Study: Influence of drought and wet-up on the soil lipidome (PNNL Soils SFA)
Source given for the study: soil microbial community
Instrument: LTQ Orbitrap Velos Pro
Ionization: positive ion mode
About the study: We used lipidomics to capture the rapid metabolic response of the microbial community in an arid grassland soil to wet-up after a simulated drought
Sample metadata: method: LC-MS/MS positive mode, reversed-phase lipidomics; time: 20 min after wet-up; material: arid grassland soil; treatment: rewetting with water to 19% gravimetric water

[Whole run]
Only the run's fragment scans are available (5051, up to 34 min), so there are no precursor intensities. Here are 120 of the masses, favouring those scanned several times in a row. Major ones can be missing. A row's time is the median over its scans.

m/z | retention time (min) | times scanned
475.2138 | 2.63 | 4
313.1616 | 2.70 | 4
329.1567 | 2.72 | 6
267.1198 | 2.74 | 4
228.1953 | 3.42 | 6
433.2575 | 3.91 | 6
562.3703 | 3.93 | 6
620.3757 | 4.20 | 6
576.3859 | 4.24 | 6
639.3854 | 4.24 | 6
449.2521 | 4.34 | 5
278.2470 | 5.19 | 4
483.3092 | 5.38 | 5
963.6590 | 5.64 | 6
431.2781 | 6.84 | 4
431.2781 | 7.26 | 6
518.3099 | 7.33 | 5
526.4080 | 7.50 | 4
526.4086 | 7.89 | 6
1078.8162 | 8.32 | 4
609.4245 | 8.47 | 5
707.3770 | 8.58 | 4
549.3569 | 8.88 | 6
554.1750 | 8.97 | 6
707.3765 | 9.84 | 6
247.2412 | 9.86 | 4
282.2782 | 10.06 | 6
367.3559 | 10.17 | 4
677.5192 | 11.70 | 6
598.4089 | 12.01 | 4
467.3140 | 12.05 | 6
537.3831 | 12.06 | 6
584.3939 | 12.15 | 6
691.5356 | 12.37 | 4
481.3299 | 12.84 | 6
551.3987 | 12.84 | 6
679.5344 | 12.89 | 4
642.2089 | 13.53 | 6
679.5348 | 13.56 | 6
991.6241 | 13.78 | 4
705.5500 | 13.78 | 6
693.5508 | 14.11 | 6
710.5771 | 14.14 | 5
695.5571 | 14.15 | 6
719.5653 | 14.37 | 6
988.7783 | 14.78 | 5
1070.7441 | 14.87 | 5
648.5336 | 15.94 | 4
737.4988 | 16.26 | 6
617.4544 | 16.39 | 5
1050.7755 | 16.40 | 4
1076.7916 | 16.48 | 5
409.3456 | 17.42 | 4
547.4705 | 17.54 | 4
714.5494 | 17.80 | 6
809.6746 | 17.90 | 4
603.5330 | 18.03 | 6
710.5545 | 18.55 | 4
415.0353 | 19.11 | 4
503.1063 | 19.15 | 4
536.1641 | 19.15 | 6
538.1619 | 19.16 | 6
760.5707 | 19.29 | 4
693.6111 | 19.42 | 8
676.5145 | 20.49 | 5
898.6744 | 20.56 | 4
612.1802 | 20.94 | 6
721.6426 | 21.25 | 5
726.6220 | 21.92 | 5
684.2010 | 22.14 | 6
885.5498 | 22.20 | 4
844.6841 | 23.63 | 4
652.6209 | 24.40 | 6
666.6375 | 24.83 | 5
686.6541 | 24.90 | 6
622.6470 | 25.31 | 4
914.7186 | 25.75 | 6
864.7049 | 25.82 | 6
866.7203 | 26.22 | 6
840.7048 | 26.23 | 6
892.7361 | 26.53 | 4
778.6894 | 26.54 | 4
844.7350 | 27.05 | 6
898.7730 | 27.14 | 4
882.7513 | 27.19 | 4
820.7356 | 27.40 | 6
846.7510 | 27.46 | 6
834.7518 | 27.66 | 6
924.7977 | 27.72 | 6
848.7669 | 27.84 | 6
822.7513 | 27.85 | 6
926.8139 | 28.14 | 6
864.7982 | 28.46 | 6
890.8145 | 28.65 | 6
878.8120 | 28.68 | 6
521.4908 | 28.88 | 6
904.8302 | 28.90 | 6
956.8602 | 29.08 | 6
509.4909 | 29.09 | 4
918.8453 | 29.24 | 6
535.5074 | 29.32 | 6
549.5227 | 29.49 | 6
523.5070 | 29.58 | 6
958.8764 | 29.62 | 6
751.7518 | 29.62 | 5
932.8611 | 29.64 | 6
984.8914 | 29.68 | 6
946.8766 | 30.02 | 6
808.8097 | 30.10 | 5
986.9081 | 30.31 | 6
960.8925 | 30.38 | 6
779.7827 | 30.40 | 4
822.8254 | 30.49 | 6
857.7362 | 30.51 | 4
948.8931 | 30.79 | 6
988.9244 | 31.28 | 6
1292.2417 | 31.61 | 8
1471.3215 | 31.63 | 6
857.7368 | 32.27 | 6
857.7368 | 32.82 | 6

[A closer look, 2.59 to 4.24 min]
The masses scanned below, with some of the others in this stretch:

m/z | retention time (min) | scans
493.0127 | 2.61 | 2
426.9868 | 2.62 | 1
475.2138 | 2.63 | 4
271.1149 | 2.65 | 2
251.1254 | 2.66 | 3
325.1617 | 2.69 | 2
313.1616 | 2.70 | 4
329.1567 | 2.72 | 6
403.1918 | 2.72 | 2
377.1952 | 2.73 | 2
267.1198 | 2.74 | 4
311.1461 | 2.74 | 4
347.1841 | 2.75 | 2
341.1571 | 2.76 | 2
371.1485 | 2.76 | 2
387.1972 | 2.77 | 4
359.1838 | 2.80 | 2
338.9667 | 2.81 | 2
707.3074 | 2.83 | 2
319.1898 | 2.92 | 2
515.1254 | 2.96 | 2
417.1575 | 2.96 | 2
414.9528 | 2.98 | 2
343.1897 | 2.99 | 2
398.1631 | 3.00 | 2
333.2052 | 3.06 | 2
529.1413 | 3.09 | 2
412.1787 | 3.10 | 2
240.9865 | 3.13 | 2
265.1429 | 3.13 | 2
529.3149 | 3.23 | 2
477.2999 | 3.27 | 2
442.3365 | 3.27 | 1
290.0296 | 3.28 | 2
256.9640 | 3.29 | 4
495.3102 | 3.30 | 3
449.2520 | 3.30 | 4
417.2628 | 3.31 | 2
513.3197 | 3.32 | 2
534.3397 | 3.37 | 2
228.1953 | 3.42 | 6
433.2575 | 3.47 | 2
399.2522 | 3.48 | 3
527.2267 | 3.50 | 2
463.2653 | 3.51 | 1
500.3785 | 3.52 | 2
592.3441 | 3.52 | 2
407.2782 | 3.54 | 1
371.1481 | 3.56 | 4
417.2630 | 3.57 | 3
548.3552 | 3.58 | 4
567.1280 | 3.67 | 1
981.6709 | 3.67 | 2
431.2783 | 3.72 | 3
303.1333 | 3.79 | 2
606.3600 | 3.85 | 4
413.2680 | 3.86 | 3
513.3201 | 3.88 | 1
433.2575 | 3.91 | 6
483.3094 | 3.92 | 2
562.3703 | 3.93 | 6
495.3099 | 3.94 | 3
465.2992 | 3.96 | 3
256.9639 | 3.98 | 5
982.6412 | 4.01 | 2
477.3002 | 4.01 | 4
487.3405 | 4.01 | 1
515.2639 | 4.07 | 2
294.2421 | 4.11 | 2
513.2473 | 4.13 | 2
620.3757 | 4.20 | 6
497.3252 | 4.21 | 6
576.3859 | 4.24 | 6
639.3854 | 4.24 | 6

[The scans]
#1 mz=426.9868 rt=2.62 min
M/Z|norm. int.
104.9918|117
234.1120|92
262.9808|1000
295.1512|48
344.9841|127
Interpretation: Reads as inorganic or metal-containing ion.

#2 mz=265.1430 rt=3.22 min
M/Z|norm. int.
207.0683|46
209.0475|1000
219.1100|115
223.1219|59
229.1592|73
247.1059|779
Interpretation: Composition C15H21O4+; not identified further. This scan alone may not settle the call. Much of the strong signal is not assigned to this ion.

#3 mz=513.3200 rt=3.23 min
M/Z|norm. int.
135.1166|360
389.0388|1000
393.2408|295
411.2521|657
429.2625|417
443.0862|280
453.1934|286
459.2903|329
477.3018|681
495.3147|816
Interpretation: Small ions: 135.1166 C10H15+. No formula scored well. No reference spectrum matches.

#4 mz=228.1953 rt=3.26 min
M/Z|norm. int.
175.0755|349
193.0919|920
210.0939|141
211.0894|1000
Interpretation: Tentative composition C13H26NO2+. Much of the strong signal is not assigned to this ion.

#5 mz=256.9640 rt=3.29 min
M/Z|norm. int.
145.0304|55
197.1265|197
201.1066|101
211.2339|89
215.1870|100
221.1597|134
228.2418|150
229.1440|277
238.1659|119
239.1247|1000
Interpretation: Reads as inorganic or metal-containing ion. This scan alone may not settle the call.

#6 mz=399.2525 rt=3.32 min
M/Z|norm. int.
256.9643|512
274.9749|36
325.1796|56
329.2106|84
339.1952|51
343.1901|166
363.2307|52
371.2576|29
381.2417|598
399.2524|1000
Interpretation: C25H35O4+; most likely C25H34O4 as [M+H]+. No structure assigned.
Peaks:
  399.2524 = C25H35O4+ (precursor)
  381.2417 = C25H33O3+ (H2O lost)
  371.2576 = C24H35O3+ (CO lost)
  363.2307 = C25H31O2+ (2 H2O lost)
  343.1901 = C21H27O4+ (C4H8 lost)
  339.1952 = C22H27O3+ (C3H8O lost)
  329.2106 = C21H29O3+ (C4H6O lost)
  325.1796 = C21H25O3+ (C4H10O lost)
Candidates for C25H34O4 [M+H]+, with the chance of each:
  C=C(C)C1CC23C(=O)C(C(=O)C(C)C)=C(O)C(CC=C(C)C)(CC2C1(C)C)C3=O 14%
  CC(C)=CCC1(CC=C(C)C)C(=O)C(C(=O)C(C)C)=C(O)C2=C1OC(C)(C)C=C2 5%
  not listed 81%

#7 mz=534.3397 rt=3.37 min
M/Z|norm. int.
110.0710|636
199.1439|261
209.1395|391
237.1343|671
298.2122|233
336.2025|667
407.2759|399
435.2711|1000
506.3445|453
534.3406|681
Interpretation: C26H44N7O5+; most likely C26H43N7O5 as [M+H]+. No structure assigned.
Peaks:
  534.3406 = C26H44N7O5+ (precursor)
  506.3445 = C25H44N7O4+ (CO lost)
  435.2711 = C21H35N6O4+ (C5H9NO lost)
  407.2759 = C20H35N6O3+ (C6H9NO2 lost)
  336.2025 = C16H26N5O3+ (C10H18N2O2 lost)
  298.2122 = C15H28N3O3+
  237.1343 = C11H17N4O2+
  209.1395 = C10H17N4O+
  199.1439 = C10H19N2O2+
  110.0710 = C5H8N3+
Candidates for C26H43N7O5 [M+H]+, with the chance of each:
  CC(C)C1NC(=O)C(Cc2cnc[nH]2)NC(=O)C(C(C)C)NC(=O)C(C(C)C)NC(=O)C(C(C)C)NC1=O (in silico) 22%
  not listed 78%

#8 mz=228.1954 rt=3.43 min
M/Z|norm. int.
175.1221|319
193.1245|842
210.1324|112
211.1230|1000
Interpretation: Tentative composition C13H26NO2+. This scan alone may not settle the call. Much of the strong signal is not assigned to this ion.

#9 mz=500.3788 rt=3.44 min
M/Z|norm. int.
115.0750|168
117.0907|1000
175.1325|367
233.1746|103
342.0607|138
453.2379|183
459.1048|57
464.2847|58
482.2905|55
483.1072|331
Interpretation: Likely PPG (8), CC(O)COC(C)COC(C)COC(C)COC(C)COC(C)COC(C)COC(C)CO (C24H50O9, [M+NH4]+). Class: Organooxygen compounds.
Peaks:
  233.1746 = C12H25O4+
  175.1325 = C9H19O3+
  117.0907 = C6H13O2+
  115.0750 = C6H11O2+
Candidates for C24H50O9 [M+NH4]+, with the chance of each:
  PPG (8), CC(O)COC(C)COC(C)COC(C)COC(C)COC(C)COC(C)COC(C)CO 86%
  not listed 14%

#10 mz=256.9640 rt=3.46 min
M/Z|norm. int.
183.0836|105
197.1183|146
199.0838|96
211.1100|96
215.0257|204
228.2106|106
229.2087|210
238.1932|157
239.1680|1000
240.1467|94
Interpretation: Reads as inorganic or metal-containing ion. This scan alone may not settle the call.

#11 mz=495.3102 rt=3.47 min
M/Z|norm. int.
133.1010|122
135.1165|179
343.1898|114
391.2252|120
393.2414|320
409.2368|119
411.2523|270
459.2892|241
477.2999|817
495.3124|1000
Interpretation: Neutral losses: H2O to 477.2999, 2 H2O to 459.2892. Tentative formulas, best first: C31H43O5+, score 0.87. Assuming C31H43O5+: fragments: 477.2999 C31H41O4+, 459.2892 C31H39O3+, 411.2523 C26H35O4+, 409.2368 C26H33O4+, 393.2414 C26H33O3+, 391.2252 C26H31O3+, 343.1898 C21H27O4+, 135.1165 C10H15+, 133.1010 C10H13+. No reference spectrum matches.

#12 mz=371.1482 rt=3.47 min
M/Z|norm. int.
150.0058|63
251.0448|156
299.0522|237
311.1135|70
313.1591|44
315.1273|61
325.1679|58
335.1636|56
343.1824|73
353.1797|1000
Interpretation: Composition C21H23O6+; not identified further. This scan alone may not settle the call. Much of the strong signal is not assigned to this ion.

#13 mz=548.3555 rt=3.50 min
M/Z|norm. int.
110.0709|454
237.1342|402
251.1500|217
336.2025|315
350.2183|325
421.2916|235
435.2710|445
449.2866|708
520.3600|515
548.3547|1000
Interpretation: C27H46N7O5+; most likely C27H45N7O5 as [M+H]+. No structure assigned. Class: Carboxylic acids and derivatives.
Peaks:
  548.3547 = C27H46N7O5+ (precursor)
  520.3600 = C26H46N7O4+ (CO lost)
  449.2866 = C22H37N6O4+ (C5H9NO lost)
  435.2710 = C21H35N6O4+ (C6H11NO lost)
  421.2916 = C21H37N6O3+ (C6H9NO2 lost)
  350.2183 = C17H28N5O3+ (C10H18N2O2 lost)
  336.2025 = C16H26N5O3+
  251.1500 = C12H19N4O2+
  237.1342 = C11H17N4O2+
  110.0709 = C5H8N3+

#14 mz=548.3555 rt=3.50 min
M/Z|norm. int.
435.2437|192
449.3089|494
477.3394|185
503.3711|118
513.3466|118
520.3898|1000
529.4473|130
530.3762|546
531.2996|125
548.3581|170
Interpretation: Tentative composition C27H46N7O5+. This scan alone may not settle the call. Much of the strong signal is not assigned to this ion.

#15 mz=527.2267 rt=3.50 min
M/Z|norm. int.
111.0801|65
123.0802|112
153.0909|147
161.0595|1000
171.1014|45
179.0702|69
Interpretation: Small ions: 153.0909 C9H13O2+, 123.0802 C8H11O+, 111.0801 C7H11O+. Tentative formulas, best first: C29H35O9+, score 0.45. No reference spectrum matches.

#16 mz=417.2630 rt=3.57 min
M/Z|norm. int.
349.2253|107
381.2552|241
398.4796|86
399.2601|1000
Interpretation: Composition C25H37O5+; not identified further. This scan alone may not settle the call. Much of the strong signal is not assigned to this ion.

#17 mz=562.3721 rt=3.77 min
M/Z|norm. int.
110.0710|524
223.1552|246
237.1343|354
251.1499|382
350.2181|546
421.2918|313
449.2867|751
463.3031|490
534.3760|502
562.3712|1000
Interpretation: C28H48N7O5+; most likely C28H47N7O5 as [M+H]+. No structure assigned. Class: Carboxylic acids and derivatives.
Peaks:
  562.3712 = C28H48N7O5+ (precursor)
  534.3760 = C27H48N7O4+ (CO lost)
  449.2867 = C22H37N6O4+ (C6H11NO lost)
  350.2181 = C17H28N5O3+
  251.1499 = C12H19N4O2+
  237.1343 = C11H17N4O2+
  223.1552 = C11H19N4O+
  110.0710 = C5H8N3+

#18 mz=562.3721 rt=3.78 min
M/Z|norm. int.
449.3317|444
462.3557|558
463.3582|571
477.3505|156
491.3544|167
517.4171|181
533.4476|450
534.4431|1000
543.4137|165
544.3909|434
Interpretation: Tentative composition C28H48N7O5+. This scan alone may not settle the call. Much of the strong signal is not assigned to this ion.

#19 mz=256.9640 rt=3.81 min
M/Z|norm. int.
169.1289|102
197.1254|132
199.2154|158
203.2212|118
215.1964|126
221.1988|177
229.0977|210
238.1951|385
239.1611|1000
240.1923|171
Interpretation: Reads as inorganic or metal-containing ion. This scan alone may not settle the call.

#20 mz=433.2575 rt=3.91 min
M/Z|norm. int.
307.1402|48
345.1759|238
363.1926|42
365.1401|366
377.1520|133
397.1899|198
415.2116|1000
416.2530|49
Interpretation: Composition C25H37O6+; not identified further. This scan alone may not settle the call. Much of the strong signal is not assigned to this ion.

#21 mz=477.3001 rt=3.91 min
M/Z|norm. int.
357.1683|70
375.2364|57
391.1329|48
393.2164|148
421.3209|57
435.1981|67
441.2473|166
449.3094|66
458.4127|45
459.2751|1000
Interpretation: Tentative composition C31H41O4+. Possibly formed in the source. Much of the strong signal is not assigned to this ion.

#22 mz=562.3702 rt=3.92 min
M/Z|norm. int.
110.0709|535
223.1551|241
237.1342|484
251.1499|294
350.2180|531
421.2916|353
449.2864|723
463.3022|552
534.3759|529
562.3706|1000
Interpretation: C28H48N7O5+; most likely C28H47N7O5 as [M+H]+. No structure assigned. Class: Carboxylic acids and derivatives.
Peaks:
  562.3706 = C28H48N7O5+ (precursor)
  534.3759 = C27H48N7O4+ (CO lost)
  463.3022 = C23H39N6O4+ (C5H9NO lost)
  449.2864 = C22H37N6O4+ (C6H11NO lost)
  421.2916 = C21H37N6O3+ (C7H11NO2 lost)
  350.2180 = C17H28N5O3+
  251.1499 = C12H19N4O2+
  237.1342 = C11H17N4O2+
  223.1551 = C11H19N4O+
  110.0709 = C5H8N3+

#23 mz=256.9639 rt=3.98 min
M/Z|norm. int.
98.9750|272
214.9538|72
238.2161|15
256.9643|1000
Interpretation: Reads as inorganic or metal-containing ion.

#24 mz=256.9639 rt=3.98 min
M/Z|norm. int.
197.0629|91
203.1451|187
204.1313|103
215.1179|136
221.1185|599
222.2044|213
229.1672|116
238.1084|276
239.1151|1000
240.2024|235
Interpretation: Reads as inorganic or metal-containing ion. This scan alone may not settle the call.

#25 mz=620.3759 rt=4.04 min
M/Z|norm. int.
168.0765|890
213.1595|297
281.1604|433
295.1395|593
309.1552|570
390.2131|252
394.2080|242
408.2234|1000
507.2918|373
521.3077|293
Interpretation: No formula scored well. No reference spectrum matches.

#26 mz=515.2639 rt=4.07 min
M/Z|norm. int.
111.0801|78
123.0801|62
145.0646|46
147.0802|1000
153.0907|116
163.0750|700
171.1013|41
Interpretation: Small ions: 153.0907 C9H13O2+, 123.0801 C8H11O+, 111.0801 C7H11O+. Tentative formulas, best first: C29H39O8+, score 0.21; C30H35N4O4+, score 0.15. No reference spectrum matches.

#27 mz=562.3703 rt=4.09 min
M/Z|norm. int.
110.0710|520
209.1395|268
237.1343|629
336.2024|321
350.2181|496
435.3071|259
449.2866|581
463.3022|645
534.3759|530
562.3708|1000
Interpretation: C28H48N7O5+; most likely C28H47N7O5 as [M+H]+. No structure assigned. Class: Carboxylic acids and derivatives.
Peaks:
  562.3708 = C28H48N7O5+ (precursor)
  534.3759 = C27H48N7O4+ (CO lost)
  463.3022 = C23H39N6O4+ (C5H9NO lost)
  449.2866 = C22H37N6O4+ (C6H11NO lost)
  435.3071 = C22H39N6O3+ (C6H9NO2 lost)
  350.2181 = C17H28N5O3+
  336.2024 = C16H26N5O3+
  237.1343 = C11H17N4O2+
  209.1395 = C10H17N4O+
  110.0710 = C5H8N3+

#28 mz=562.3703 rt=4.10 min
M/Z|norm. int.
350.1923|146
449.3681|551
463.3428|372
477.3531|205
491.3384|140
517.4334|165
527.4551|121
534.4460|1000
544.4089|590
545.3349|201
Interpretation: Tentative composition C28H48N7O5+. This scan alone may not settle the call. Much of the strong signal is not assigned to this ion.

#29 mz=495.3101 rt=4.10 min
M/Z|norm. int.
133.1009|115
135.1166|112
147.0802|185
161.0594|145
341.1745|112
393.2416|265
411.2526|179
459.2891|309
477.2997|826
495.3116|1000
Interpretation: Neutral losses: H2O to 477.2997, 2 H2O to 459.2891. Tentative formulas, best first: C31H43O5+, score 0.89. Assuming C31H43O5+: fragments: 477.2997 C31H41O4+, 459.2891 C31H39O3+, 411.2526 C26H35O4+, 393.2416 C26H33O3+, 341.1745 C21H25O4+, 161.0594 C10H9O2+, 147.0802 C10H11O+, 135.1166 C10H15+, 133.1009 C10H13+. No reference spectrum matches.

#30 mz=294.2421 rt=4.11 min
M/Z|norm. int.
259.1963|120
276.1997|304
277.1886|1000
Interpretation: Composition C18H32NO2+; not identified further. This scan alone may not settle the call. Much of the strong signal is not assigned to this ion.

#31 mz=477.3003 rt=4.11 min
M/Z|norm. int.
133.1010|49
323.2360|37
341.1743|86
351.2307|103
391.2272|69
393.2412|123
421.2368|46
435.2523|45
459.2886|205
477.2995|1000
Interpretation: Neutral losses: H2O to 459.2886, C3H6 to 435.2523, C4H8 to 421.2368. Tentative formulas, best first: C31H41O4+, score 0.69. Assuming C31H41O4+: assigned product ions: 459.2886 C31H39O3+, 435.2523 C28H35O4+, 421.2368 C27H33O4+, 393.2412 C26H33O3+, 351.2307 C24H31O2+, 341.1743 C21H25O4+, 323.2360 C23H31O+, 133.1010 C10H13+. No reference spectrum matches.

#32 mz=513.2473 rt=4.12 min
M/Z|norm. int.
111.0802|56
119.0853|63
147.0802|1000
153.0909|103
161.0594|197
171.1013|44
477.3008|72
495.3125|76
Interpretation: Tentative formulas, best first: C29H37O8+, score 0.61. Assuming C29H37O8+: assigned ions: 171.1013 C9H15O3+, 161.0594 C10H9O2+, 153.0909 C9H13O2+, 147.0802 C10H11O+, 119.0853 C9H11+, 111.0802 C7H11O+. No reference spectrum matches.

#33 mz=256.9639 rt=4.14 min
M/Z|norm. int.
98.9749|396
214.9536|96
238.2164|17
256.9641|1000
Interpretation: Reads as inorganic or metal-containing ion.

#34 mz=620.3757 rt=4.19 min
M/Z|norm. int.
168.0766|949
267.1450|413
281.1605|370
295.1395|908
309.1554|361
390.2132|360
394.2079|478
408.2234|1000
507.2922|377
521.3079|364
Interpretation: No formula scored well. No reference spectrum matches.

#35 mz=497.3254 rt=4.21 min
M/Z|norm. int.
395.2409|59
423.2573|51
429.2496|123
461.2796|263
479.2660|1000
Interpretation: Tentative composition C31H45O5+. This scan alone may not settle the call. Much of the strong signal is not assigned to this ion.

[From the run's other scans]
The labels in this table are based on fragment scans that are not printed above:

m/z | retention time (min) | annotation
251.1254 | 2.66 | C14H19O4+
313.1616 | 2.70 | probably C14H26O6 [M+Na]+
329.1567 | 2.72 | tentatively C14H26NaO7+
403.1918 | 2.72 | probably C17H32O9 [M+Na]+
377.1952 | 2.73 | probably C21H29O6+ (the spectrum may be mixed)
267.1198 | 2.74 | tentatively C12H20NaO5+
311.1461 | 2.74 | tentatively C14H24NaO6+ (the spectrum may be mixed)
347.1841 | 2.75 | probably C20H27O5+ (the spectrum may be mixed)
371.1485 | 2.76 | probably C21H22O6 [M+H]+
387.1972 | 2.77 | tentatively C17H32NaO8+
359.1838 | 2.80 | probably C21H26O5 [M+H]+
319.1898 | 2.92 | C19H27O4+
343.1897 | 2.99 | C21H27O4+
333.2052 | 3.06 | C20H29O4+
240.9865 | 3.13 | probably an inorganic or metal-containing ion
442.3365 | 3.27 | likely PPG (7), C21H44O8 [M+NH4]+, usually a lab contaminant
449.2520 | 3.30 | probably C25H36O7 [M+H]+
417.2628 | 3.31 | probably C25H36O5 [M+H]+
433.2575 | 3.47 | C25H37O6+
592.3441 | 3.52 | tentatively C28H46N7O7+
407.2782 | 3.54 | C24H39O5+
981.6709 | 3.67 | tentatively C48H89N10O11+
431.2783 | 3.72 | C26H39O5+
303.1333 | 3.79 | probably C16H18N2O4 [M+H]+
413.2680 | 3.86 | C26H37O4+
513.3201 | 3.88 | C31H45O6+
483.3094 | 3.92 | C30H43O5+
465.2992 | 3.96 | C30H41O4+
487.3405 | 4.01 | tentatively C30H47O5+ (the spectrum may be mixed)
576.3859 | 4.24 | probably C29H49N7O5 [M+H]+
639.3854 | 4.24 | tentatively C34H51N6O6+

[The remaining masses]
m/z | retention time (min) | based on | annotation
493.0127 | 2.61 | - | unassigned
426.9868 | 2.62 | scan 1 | probably an inorganic or metal-containing ion
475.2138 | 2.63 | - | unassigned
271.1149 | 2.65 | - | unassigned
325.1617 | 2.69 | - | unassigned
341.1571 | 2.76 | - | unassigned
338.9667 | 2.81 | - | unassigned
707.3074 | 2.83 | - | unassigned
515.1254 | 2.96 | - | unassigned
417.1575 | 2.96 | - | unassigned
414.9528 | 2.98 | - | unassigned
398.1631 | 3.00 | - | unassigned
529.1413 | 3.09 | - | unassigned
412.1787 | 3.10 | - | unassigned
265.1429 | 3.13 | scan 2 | probably C15H21O4+ (the spectrum may be mixed)
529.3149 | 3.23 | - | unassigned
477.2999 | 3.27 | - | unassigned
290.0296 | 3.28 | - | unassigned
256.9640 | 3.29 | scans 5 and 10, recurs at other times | probably an inorganic or metal-containing ion (perhaps background, or a peak's tail)
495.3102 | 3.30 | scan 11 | unassigned
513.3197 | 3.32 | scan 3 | unassigned
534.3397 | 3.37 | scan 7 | probably C26H43N7O5 [M+H]+
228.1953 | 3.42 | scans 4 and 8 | tentatively C13H26NO2+ (the spectrum may be mixed)
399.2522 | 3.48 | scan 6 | probably C25H34O4 [M+H]+
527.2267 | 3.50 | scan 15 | unassigned
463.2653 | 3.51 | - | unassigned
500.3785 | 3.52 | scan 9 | likely PPG (8), C24H50O9 [M+NH4]+, usually a lab contaminant
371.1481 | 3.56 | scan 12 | probably C21H23O6+ (the spectrum may be mixed)
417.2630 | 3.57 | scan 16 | probably C25H37O5+ (the spectrum may be mixed)
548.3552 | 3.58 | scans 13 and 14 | probably C27H45N7O5 [M+H]+
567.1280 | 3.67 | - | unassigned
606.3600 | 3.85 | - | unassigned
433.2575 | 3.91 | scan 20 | probably C25H37O6+ (the spectrum may be mixed)
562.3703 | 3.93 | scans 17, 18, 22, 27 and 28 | probably C28H47N7O5 [M+H]+
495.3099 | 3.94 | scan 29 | unassigned
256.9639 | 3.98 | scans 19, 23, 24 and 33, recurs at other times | probably an inorganic or metal-containing ion (perhaps background, or a peak's tail)
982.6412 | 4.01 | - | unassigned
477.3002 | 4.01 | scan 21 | tentatively C31H41O4+ (the spectrum may be mixed)
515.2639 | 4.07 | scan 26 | unassigned
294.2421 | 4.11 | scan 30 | probably C18H32NO2+ (the spectrum may be mixed)
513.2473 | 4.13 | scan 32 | unassigned
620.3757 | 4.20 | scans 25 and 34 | unassigned
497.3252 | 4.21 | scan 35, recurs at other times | tentatively C31H45O5+ (the spectrum may be mixed) (perhaps background, or a peak's tail)